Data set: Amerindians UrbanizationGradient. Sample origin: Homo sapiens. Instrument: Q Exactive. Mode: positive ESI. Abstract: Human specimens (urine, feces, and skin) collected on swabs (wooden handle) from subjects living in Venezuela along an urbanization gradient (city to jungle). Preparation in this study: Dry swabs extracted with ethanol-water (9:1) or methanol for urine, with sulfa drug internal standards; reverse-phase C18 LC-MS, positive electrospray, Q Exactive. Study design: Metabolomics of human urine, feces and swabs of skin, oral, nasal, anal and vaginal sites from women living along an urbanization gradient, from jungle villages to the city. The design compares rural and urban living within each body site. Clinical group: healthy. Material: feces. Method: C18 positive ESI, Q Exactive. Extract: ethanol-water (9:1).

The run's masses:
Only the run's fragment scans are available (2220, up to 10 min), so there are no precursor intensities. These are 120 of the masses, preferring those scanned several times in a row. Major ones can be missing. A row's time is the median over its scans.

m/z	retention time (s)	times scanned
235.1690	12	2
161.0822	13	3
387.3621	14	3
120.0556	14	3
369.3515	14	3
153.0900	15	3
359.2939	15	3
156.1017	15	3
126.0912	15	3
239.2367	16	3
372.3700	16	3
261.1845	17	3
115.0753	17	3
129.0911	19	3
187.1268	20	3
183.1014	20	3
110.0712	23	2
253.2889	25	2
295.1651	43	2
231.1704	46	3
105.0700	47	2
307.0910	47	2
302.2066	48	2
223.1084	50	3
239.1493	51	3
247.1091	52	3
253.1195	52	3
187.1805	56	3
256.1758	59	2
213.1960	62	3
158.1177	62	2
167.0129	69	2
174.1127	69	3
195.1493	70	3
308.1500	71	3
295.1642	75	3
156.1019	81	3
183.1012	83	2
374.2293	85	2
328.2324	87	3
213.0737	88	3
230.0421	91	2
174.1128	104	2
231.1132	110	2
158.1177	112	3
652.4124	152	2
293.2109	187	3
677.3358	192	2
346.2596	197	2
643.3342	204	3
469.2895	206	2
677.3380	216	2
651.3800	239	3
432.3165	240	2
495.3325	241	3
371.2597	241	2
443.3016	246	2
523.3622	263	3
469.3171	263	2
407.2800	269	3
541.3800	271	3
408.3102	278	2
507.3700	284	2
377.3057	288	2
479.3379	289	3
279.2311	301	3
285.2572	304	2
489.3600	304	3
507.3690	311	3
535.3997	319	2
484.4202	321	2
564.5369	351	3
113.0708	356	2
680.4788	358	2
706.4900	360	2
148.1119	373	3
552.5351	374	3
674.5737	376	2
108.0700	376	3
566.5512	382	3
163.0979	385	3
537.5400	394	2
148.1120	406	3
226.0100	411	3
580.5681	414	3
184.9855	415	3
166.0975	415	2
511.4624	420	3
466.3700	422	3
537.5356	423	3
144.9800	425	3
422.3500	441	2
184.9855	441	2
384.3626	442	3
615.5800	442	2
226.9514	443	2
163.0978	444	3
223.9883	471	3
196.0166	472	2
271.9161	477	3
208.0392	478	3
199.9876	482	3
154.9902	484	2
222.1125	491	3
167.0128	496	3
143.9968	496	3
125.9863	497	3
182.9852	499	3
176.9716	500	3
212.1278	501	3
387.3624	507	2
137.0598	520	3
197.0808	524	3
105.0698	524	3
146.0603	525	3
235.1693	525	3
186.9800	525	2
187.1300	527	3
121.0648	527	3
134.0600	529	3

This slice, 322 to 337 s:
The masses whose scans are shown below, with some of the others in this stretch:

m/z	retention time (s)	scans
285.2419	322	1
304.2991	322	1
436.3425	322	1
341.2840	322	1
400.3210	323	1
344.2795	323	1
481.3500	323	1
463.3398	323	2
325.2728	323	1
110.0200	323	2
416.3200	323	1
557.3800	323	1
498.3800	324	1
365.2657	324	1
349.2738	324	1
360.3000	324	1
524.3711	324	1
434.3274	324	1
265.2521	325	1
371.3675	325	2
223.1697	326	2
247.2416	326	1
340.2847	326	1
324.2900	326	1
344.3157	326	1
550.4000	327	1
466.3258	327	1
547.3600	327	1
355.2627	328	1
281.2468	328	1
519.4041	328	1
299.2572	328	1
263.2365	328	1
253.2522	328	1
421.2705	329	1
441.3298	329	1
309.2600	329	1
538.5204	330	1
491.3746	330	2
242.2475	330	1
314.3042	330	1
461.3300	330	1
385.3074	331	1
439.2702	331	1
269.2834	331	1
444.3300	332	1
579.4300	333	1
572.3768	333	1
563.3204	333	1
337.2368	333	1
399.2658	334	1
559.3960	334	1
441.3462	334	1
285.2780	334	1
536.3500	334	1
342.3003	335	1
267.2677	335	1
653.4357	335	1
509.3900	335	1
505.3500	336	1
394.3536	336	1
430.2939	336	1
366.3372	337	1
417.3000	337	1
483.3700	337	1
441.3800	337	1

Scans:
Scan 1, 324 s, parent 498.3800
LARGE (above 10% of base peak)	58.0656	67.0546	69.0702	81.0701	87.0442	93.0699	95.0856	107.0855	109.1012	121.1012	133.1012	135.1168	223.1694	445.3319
Composition C28H52NO6+; not identified further. Confidence 0.92.
Assigned peaks:
- 67.0546 C5H7+
- 69.0702 C5H9+
- 81.0701 C6H9+
- 87.0442 C4H7O2+
- 93.0699 C7H9+
- 95.0856 C7H11+
- 107.0855 C8H11+
- 109.1012 C8H13+
- 133.1012 C10H13+
- 135.1168 C10H15+
- 223.1694 C14H23O2+
- 445.3319 C28H45O4+ (loss of 2 H2O + NH3)

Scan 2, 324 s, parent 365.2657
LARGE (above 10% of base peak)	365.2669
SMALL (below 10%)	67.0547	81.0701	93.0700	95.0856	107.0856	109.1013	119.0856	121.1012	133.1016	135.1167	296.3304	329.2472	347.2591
Composition C22H37O4+; not identified further. Confidence 1.00.
Assigned peaks:
- 67.0547 C5H7+
- 81.0701 C6H9+
- 93.0700 C7H9+
- 95.0856 C7H11+
- 107.0856 C8H11+
- 109.1013 C8H13+
- 119.0856 C9H11+
- 133.1016 C10H13+
- 135.1167 C10H15+
- 329.2472 C22H33O2+ (loss of 2 H2O)
- 347.2591 C22H35O3+ (loss of H2O)
- 365.2669 C22H37O4+ precursor

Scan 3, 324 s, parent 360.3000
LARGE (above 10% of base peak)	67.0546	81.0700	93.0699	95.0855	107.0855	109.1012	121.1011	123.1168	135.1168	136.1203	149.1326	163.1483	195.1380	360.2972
Tentative formulas, best first: C22H38N3O+ 0.24. By mass alone: 163.1483 C12H19+, 149.1326 C11H17+, 135.1168 C10H15+, 123.1168 C9H15+, 109.1012 C8H13+, 107.0855 C8H11+, 95.0855 C7H11+, 93.0699 C7H9+, 81.0700 C6H9+, 67.0546 C5H7+.

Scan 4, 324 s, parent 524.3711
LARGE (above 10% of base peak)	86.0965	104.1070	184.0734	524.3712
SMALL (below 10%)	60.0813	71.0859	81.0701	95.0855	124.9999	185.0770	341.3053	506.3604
Lipid: LPC 18:0 (C26H54NO7P, [M+H]+).
Assigned peaks:
- 60.0813 C3H10N+
- 86.0965 C5H12N+
- 104.1070 C5H14NO+
- 124.9999 C2H6O4P+
- 184.0734 C5H15NO4P+
- 506.3604 C26H53NO6P+ (loss of H2O)
- 524.3712 C26H55NO7P+ precursor

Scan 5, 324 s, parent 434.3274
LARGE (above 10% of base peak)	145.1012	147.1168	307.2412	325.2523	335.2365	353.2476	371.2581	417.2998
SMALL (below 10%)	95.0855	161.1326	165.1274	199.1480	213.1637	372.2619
Ion C26H44NO4+, likely [M+NH4]+ of C26H40O4; structure open. Confidence 0.93.
Assigned peaks:
- 95.0855 C7H11+
- 145.1012 C11H13+
- 147.1168 C11H15+
- 161.1326 C12H17+
- 165.1274 C11H17O+
- 199.1480 C15H19+
- 213.1637 C16H21+
- 307.2412 C23H31+
- 325.2523 C23H33O+
- 335.2365 C24H31O+
- 353.2476 C24H33O2+
- 371.2581 C24H35O3+
- 417.2998 C26H41O4+ (loss of NH3)
Possible structures for C26H40O4 [M+NH4]+ (probability):
- CCOC(=O)CCC(C)C1CCC2C3CCC4CC(=O)CCC4(C)C3CC(=O)C12C (in silico) (13%)
- CCOC(=O)CCC(C)C1CCC2C3C(=O)CC4CCCCC4(C)C3CC(=O)C12C (9%)
- CCOC(=O)CCC(C)C1CCC2C3CC(=O)C4CC(=O)CCC4(C)C3CCC12C (3%)
- not listed (75%)

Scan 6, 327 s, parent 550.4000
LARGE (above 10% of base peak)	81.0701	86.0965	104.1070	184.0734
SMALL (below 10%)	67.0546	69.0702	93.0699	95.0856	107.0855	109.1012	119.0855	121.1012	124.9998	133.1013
Tentative formulas, best first: C32H57NO4P+ 0.27. By mass alone: 133.1013 C10H13+, 119.0855 C9H11+, 109.1012 C8H13+, 107.0855 C8H11+, 104.1070 C5H14NO+, 95.0856 C7H11+, 93.0699 C7H9+, 86.0965 C5H12N+, 81.0701 C6H9+, 69.0702 C5H9+, 67.0546 C5H7+.

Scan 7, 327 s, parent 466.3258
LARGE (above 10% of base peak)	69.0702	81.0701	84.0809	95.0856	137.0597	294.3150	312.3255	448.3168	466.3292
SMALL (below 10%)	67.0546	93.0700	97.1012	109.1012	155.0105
Best ion formula, uncertain: C23H49NO6P+. A better scan would help confirm this. Confidence 0.70.
Assigned peaks:
- 67.0546 C5H7+
- 69.0702 C5H9+
- 81.0701 C6H9+
- 84.0809 C5H10N+
- 93.0700 C7H9+
- 95.0856 C7H11+
- 97.1012 C7H13+
- 109.1012 C8H13+
- 137.0597 C8H9O2+
- 155.0105 C3H8O5P+
- 294.3150 C20H40N+ (loss of C3H9O6P)
- 312.3255 C20H42NO+ (loss of C3H7O5P)
- 448.3168 C23H47NO5P+ (loss of H2O)
- 466.3292 C23H49NO6P+ precursor

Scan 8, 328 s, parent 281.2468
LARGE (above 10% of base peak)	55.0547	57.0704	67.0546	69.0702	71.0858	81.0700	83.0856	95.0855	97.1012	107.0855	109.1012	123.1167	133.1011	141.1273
Composition C18H33O2+; not identified further. Confidence 1.00. Likely class: Fatty Acyls.
Assigned peaks:
- 55.0547 C4H7+
- 57.0704 C4H9+
- 67.0546 C5H7+
- 69.0702 C5H9+
- 71.0858 C5H11+
- 81.0700 C6H9+
- 83.0856 C6H11+ (loss of C12H22O2)
- 95.0855 C7H11+ (loss of C11H22O2)
- 97.1012 C7H13+ (loss of C11H20O2)
- 107.0855 C8H11+ (loss of C10H22O2)
- 109.1012 C8H13+ (loss of C10H20O2)
- 123.1167 C9H15+ (loss of C9H18O2)
- 133.1011 C10H13+
- 141.1273 C9H17O+ (loss of C9H16O)

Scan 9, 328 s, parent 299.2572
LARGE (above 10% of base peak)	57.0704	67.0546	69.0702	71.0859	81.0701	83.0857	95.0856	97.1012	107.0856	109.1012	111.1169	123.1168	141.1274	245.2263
Composition C18H35O3+; not identified further. Confidence 1.00. Likely class: Fatty Acyls.
Assigned peaks:
- 57.0704 C4H9+
- 67.0546 C5H7+
- 69.0702 C5H9+
- 71.0859 C5H11+
- 81.0701 C6H9+
- 83.0857 C6H11+
- 95.0856 C7H11+
- 97.1012 C7H13+
- 107.0856 C8H11+
- 109.1012 C8H13+ (loss of C10H22O3)
- 111.1169 C8H15+ (loss of C10H20O3)
- 123.1168 C9H15+ (loss of C9H20O3)
- 141.1274 C9H17O+ (loss of C9H18O2)
- 245.2263 C18H29+ (loss of 3 H2O)

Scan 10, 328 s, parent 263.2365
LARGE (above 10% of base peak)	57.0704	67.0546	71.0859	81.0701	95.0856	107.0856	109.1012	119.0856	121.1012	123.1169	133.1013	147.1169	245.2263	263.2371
Composition C18H31O+; not identified further. Confidence 1.00. Likely class: Fatty Acyls.
Assigned peaks:
- 57.0704 C4H9+
- 67.0546 C5H7+ (loss of C13H24O)
- 71.0859 C5H11+ (loss of C13H20O)
- 81.0701 C6H9+ (loss of C12H22O)
- 95.0856 C7H11+ (loss of C11H20O)
- 107.0856 C8H11+ (loss of C10H20O)
- 109.1012 C8H13+ (loss of C10H18O)
- 119.0856 C9H11+ (loss of C9H20O)
- 123.1169 C9H15+ (loss of C9H16O)
- 133.1013 C10H13+ (loss of C8H18O)
- 147.1169 C11H15+ (loss of C7H16O)
- 245.2263 C18H29+ (loss of H2O)
- 263.2371 C18H31O+ precursor

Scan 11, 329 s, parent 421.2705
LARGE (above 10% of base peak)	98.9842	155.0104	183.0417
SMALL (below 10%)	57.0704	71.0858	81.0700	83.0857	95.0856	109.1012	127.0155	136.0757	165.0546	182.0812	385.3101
Best ion formula, uncertain: C21H42O6P+. Confidence 0.58.
Assigned peaks:
- 95.0856 C7H11+
- 98.9842 H4O4P+
- 155.0104 C3H8O5P+
- 183.0417 C5H12O5P+

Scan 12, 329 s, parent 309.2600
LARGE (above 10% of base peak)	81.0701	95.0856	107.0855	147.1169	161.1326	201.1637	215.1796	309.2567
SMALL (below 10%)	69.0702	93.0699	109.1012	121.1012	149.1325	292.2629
By mass alone: 149.1325 C11H17+, 109.1012 C8H13+, 107.0855 C8H11+, 95.0856 C7H11+, 93.0699 C7H9+, 81.0701 C6H9+, 69.0702 C5H9+.

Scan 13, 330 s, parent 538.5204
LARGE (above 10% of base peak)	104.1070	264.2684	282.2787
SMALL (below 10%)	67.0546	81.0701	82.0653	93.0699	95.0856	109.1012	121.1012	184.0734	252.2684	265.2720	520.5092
Fragments are those of a ceramide. Mass fits Cer 18:1;O2/16:0, C34H67NO3, as [M+H]+. Double-bond positions are not determined.
Assigned peaks:
- 81.0701 C6H9+
- 82.0653 C5H8N+
- 95.0856 C7H11+
- 252.2684 C17H34N+
- 264.2684 C18H34N+
- 282.2787 C18H36NO+
- 520.5092 C34H66NO2+ (loss of H2O)

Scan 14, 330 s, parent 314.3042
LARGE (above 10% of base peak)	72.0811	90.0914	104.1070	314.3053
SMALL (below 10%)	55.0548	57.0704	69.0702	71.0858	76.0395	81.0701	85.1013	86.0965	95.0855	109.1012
Level 3: related to the [M+H]+ ion of Pentadecanoyl Ethanolamide, CCCCCCCCCCCCCCC(=O)NCCO, with +C2H4 (+28.0313 Da). Formula C19H39NO2, [M+H]+. Treat the relationship as a lead only.
Assigned peaks:
- 55.0548 C4H7+
- 57.0704 C4H9+
- 69.0702 C5H9+
- 71.0858 C5H11+
- 81.0701 C6H9+
- 85.1013 C6H13+
- 90.0914 C4H12NO+
- 95.0855 C7H11+
- 109.1012 C8H13+
- 314.3053 C19H40NO2+ precursor

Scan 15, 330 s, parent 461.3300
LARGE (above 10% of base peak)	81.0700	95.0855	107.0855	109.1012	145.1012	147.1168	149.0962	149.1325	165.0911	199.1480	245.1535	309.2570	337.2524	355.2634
Ion C28H45O5+, likely [M+H]+ of C28H44O5; structure open. Confidence 0.82. Likely class: Steroids and steroid derivatives.
Assigned peaks:
- 81.0700 C6H9+
- 95.0855 C7H11+
- 107.0855 C8H11+
- 109.1012 C8H13+
- 145.1012 C11H13+
- 147.1168 C11H15+
- 149.0962 C10H13O+
- 149.1325 C11H17+
- 165.0911 C10H13O2+
- 199.1480 C15H19+
- 245.1535 C16H21O2+
- 309.2570 C23H33+ (loss of C5H12O5)
- 355.2634 C24H35O2+ (loss of C4H10O3)
Possible structures (probability):
- CC(CCC(=O)OCCOCCO)C1CCC2C3CCC4CC(O)CCC4(C)C3CC(=O)C12C as [M+H-H2O]+ (in silico) (12%)
- CCOC(=O)C1CCC2(C)C(CCC3C2CC(=O)C2(C)C(C(C)CCC(=O)OC)CCC32)C1 as [M+H]+ (10%)
- CC(CCC(=O)OCC=CCO)C1CCC2C3CCC4CC(O)CCC4(C)C3CC(=O)C12C as [M+H]+ (9%)
- CCOC(=O)CCC(C)C1CCC2C3CCC4CC(OC(C)=O)CCC4(C)C3CC(=O)C12C as [M+H]+ (3%)
- not listed (66%)

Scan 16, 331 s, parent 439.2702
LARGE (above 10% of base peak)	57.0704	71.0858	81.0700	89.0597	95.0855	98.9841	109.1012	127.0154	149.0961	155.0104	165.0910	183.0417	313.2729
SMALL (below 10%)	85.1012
By mass alone: 109.1012 C8H13+, 95.0855 C7H11+, 89.0597 C4H9O2+, 85.1012 C6H13+, 81.0700 C6H9+, 71.0858 C5H11+, 57.0704 C4H9+.

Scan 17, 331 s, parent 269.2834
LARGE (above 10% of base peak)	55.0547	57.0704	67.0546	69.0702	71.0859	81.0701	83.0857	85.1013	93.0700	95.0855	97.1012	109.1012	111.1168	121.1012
Tentatively the lipid FOH 18:1 (C18H36O, [M+H]+). Confidence 0.61.
Assigned peaks:
- 55.0547 C4H7+
- 57.0704 C4H9+
- 67.0546 C5H7+
- 69.0702 C5H9+
- 71.0859 C5H11+ (loss of C13H26O)
- 81.0701 C6H9+
- 83.0857 C6H11+ (loss of C12H26O)
- 85.1013 C6H13+ (loss of C12H24O)
- 95.0855 C7H11+
- 97.1012 C7H13+ (loss of C11H24O)
- 109.1012 C8H13+
- 111.1168 C8H15+ (loss of C10H22O)

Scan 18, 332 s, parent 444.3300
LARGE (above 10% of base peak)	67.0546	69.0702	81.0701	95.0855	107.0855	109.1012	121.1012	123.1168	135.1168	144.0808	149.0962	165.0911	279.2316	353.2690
Composition C24H46NO6+; not identified further. Confidence 0.99.
Assigned peaks:
- 67.0546 C5H7+
- 69.0702 C5H9+
- 81.0701 C6H9+
- 95.0855 C7H11+
- 107.0855 C8H11+
- 109.1012 C8H13+
- 123.1168 C9H15+
- 135.1168 C10H15+
- 149.0962 C10H13O+
- 165.0911 C10H13O2+
- 279.2316 C18H31O2+ (loss of C6H15NO4)
- 353.2690 C21H37O4+ (loss of C3H9NO2)

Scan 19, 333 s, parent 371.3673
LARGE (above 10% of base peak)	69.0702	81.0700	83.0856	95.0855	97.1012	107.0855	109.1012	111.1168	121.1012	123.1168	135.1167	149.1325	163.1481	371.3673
Composition C27H47+; not identified further. Confidence 1.00. Likely class: Steroids and steroid derivatives.
Assigned peaks:
- 69.0702 C5H9+
- 81.0700 C6H9+
- 83.0856 C6H11+
- 95.0855 C7H11+
- 97.1012 C7H13+
- 107.0855 C8H11+
- 109.1012 C8H13+
- 111.1168 C8H15+
- 123.1168 C9H15+
- 135.1167 C10H15+
- 149.1325 C11H17+
- 163.1481 C12H19+
- 371.3673 C27H47+ precursor

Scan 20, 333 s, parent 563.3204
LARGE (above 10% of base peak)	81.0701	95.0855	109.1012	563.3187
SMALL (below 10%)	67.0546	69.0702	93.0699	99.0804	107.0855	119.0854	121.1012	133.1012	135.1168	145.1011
Best ion formula, uncertain: C31H47O9+. Confidence 0.78.
Assigned peaks:
- 67.0546 C5H7+
- 69.0702 C5H9+
- 81.0701 C6H9+
- 93.0699 C7H9+
- 95.0855 C7H11+
- 99.0804 C6H11O+
- 107.0855 C8H11+
- 109.1012 C8H13+
- 119.0854 C9H11+
- 133.1012 C10H13+
- 135.1168 C10H15+
- 145.1011 C11H13+
- 563.3187 C31H47O9+ precursor

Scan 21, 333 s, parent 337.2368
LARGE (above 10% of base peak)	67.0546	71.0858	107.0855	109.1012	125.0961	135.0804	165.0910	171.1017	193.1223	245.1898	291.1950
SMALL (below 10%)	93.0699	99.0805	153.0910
Tentatively the lipid FA 18:4;O2 ethyl ester (C20H32O4, [M+H]+). Confidence 0.51.
Assigned peaks:
- 67.0546 C5H7+
- 71.0858 C5H11+
- 93.0699 C7H9+
- 99.0805 C6H11O+
- 107.0855 C8H11+
- 109.1012 C8H13+
- 125.0961 C8H13O+
- 135.0804 C9H11O+
- 153.0910 C9H13O2+ (loss of C11H20O2)
- 165.0910 C10H13O2+ (loss of C10H20O2)
- 171.1017 C9H15O3+ (loss of C11H18O)
- 193.1223 C12H17O2+ (loss of C8H16O2)
- 245.1898 C17H25O+ (loss of C3H8O3)
- 291.1950 C18H27O3+ (loss of C2H6O)

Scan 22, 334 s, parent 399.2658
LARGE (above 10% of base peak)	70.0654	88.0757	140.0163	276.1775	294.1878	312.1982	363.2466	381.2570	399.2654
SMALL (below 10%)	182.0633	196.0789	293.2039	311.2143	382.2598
Best ion formula, uncertain: C21H39N2O3S+. Confidence 0.70.
Assigned peaks:
- 70.0654 C4H8N+
- 88.0757 C4H10NO+
- 140.0163 C6H6NOS+
- 182.0633 C9H12NOS+
- 196.0789 C10H14NOS+
- 293.2039 C17H29N2S+ (loss of C4H10O3)
- 294.1878 C17H28NOS+ (loss of C4H11NO2)
- 311.2143 C17H31N2OS+ (loss of C4H8O2)
- 312.1982 C17H30NO2S+ (loss of C4H9NO)
- 363.2466 C21H35N2OS+ (loss of 2 H2O)
- 381.2570 C21H37N2O2S+ (loss of H2O)
- 399.2654 C21H39N2O3S+ precursor

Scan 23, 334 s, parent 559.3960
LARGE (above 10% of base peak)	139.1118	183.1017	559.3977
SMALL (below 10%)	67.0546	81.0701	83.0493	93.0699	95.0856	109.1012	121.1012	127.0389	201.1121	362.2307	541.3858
Ion C32H56NaO6+, likely [M+Na]+ of C32H56O6; structure open. A better scan would help confirm this. Confidence 0.81.
Assigned peaks:
- 67.0546 C5H7+
- 81.0701 C6H9+
- 83.0493 C5H7O+
- 93.0699 C7H9+
- 95.0856 C7H11+
- 109.1012 C8H13+
- 127.0389 C6H7O3+
- 139.1118 C9H15O+
- 183.1017 C10H15O3+
- 201.1121 C10H17O4+
- 541.3858 C32H54NaO5+ (loss of H2O)
- 559.3977 C32H56NaO6+ precursor

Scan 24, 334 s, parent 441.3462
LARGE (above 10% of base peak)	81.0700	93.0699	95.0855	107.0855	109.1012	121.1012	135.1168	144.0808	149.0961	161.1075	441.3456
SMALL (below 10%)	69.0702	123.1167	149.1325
Ion C28H45N2O2+, likely [M+H]+ of C28H44N2O2; structure open. Confidence 0.83.
Assigned peaks:
- 69.0702 C5H9+
- 81.0700 C6H9+
- 93.0699 C7H9+
- 95.0855 C7H11+
- 107.0855 C8H11+
- 109.1012 C8H13+
- 123.1167 C9H15+
- 135.1168 C10H15+
- 144.0808 C10H10N+
- 149.0961 C10H13O+
- 149.1325 C11H17+
- 161.1075 C10H13N2+
- 441.3456 C28H45N2O2+ precursor

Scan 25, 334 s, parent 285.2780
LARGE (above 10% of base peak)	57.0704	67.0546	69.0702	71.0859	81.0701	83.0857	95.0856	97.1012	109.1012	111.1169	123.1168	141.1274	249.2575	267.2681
Ion C18H37O2+, likely [M+H]+ of C18H36O2; structure open. Confidence 0.95.
Assigned peaks:
- 57.0704 C4H9+
- 67.0546 C5H7+
- 69.0702 C5H9+
- 71.0859 C5H11+
- 81.0701 C6H9+
- 83.0857 C6H11+
- 95.0856 C7H11+
- 97.1012 C7H13+ (loss of C11H24O2)
- 109.1012 C8H13+
- 111.1169 C8H15+ (loss of C10H22O2)
- 123.1168 C9H15+
- 141.1274 C9H17O+ (loss of C9H20O)
- 249.2575 C18H33+ (loss of 2 H2O)
- 267.2681 C18H35O+ (loss of H2O)

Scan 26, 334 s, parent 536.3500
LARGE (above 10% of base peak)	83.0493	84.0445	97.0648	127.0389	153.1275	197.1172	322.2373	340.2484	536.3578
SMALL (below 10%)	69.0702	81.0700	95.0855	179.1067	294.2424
By mass alone: 95.0855 C7H11+, 84.0445 C4H6NO+, 81.0700 C6H9+, 69.0702 C5H9+.

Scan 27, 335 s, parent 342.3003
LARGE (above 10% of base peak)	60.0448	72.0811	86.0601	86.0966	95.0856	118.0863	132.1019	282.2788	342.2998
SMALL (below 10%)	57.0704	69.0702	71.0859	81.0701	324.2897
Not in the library, but it fragments like a known compound (CCCCCCCCCCCCCCCC(=O)NC(CCC)C(=O)O) offset by -14.0157 = -CH2. Ion C20H40NO3+, neutral C20H39NO3. The link is tentative.
Assigned peaks:
- 57.0704 C4H9+
- 69.0702 C5H9+
- 71.0859 C5H11+
- 72.0811 C4H10N+
- 81.0701 C6H9+
- 86.0601 C4H8NO+
- 86.0966 C5H12N+
- 95.0856 C7H11+
- 118.0863 C5H12NO2+
- 132.1019 C6H14NO2+
- 282.2788 C18H36NO+ (loss of C2H4O2)
- 342.2998 C20H40NO3+ precursor

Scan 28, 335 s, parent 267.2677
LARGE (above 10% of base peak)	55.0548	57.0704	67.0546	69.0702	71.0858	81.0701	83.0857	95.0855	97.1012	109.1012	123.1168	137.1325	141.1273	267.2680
Comes out with scan 25, and together they fit one molecule, C18H36O2, as [M+H]+ there and [M+H-H2O]+ here. That would make the ion C18H35O+.
Assigned peaks:
- 55.0548 C4H7+
- 57.0704 C4H9+
- 67.0546 C5H7+
- 69.0702 C5H9+ (loss of C13H26O)
- 71.0858 C5H11+ (loss of C13H24O)
- 81.0701 C6H9+ (loss of C12H26O)
- 83.0857 C6H11+ (loss of C12H24O)
- 95.0855 C7H11+ (loss of C11H24O)
- 97.1012 C7H13+ (loss of C11H22O)
- 109.1012 C8H13+ (loss of C10H22O)
- 123.1168 C9H15+ (loss of C9H20O)
- 137.1325 C10H17+ (loss of C8H18O)
- 141.1273 C9H17O+ (loss of C9H18)
- 267.2680 C18H35O+ precursor

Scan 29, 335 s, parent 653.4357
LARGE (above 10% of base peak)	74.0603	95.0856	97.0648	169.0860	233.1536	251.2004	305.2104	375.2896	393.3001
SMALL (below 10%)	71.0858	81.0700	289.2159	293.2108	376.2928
Tentative formulas, best first: C35H61N2O9+ 0.09. By mass alone: 95.0856 C7H11+, 81.0700 C6H9+, 74.0603 C3H8NO+, 71.0858 C5H11+.

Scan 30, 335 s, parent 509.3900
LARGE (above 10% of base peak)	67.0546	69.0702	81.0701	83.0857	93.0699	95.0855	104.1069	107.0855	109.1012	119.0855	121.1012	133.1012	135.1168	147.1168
By mass alone: 147.1168 C11H15+, 135.1168 C10H15+, 133.1012 C10H13+, 119.0855 C9H11+, 109.1012 C8H13+, 107.0855 C8H11+, 104.1069 C5H14NO+, 95.0855 C7H11+, 93.0699 C7H9+, 83.0857 C6H11+, 81.0701 C6H9+, 69.0702 C5H9+, 67.0546 C5H7+.

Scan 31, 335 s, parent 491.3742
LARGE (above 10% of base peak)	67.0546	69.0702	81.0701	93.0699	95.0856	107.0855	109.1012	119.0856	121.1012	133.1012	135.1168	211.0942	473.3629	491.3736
Composition C30H51O5+; not identified further. Confidence 1.00.
Assigned peaks:
- 67.0546 C5H7+
- 69.0702 C5H9+
- 81.0701 C6H9+
- 93.0699 C7H9+
- 95.0856 C7H11+
- 107.0855 C8H11+
- 109.1012 C8H13+
- 119.0856 C9H11+
- 133.1012 C10H13+
- 135.1168 C10H15+
- 473.3629 C30H49O4+ (loss of H2O)
- 491.3736 C30H51O5+ precursor

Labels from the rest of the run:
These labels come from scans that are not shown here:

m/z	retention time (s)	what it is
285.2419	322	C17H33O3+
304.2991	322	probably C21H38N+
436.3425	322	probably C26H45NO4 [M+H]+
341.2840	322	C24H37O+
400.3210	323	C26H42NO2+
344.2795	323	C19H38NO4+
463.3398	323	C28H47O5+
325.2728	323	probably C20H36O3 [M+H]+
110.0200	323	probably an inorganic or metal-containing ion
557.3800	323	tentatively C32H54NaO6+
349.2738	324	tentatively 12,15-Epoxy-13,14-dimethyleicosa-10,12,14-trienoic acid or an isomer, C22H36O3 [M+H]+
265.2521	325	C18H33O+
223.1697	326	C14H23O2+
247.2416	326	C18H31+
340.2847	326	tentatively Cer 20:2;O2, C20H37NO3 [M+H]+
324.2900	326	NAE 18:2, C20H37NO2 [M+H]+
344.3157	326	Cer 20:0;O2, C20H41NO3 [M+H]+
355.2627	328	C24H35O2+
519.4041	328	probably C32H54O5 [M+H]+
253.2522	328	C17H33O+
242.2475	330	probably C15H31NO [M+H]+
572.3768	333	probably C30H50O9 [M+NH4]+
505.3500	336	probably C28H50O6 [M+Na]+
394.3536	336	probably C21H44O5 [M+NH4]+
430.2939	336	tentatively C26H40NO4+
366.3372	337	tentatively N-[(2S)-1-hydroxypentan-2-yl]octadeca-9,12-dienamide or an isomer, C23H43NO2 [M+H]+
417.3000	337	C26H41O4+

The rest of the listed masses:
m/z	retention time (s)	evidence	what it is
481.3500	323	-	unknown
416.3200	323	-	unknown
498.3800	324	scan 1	C28H52NO6+
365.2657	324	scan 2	C22H37O4+
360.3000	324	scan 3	unknown
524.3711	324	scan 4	LPC 18:0, C26H54NO7P [M+H]+
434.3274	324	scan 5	probably C26H40O4 [M+NH4]+
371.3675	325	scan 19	C27H47+
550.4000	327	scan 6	unknown
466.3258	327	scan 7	tentatively C23H49NO6P+
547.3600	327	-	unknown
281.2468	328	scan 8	C18H33O2+
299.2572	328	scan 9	C18H35O3+
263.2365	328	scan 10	C18H31O+
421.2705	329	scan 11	tentatively C21H42O6P+
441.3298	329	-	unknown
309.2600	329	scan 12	unknown
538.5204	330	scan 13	Cer 18:1;O2/16:0, C34H67NO3 [M+H]+
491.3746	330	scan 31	C30H51O5+
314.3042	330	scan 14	probably C19H39NO2 [M+H]+
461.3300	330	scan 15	probably C28H44O5 [M+H]+
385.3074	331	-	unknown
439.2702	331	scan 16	unknown
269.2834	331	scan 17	tentatively FOH 18:1, C18H36O [M+H]+
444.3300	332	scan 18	C24H46NO6+
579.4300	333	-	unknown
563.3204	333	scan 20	tentatively C31H47O9+
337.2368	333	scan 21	tentatively FA 18:4;O2 ethyl ester, C20H32O4 [M+H]+
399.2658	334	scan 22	tentatively C21H39N2O3S+
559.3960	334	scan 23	probably C32H56O6 [M+Na]+
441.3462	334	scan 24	probably C28H44N2O2 [M+H]+
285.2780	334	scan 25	probably C18H36O2 [M+H]+
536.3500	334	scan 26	unknown
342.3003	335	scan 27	C20H40NO3+
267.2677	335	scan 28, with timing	probably [M+H-H2O]+ of the molecule that gives 285.2780 (C18H36O2)
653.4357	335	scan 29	unknown
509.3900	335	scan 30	unknown
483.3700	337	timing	probably [M+H]+ of the molecule that gives 505.3500 (C28H50O6)
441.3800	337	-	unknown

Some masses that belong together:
- At 334 s, 2 masses probably come from one molecule, C18H36O2: 285.2780 [M+H]+ and 267.2677 [M+H-H2O]+.
- At 336 s, 2 masses probably come from one molecule, C28H50O6: 505.3500 [M+Na]+ and 483.3700 [M+H]+.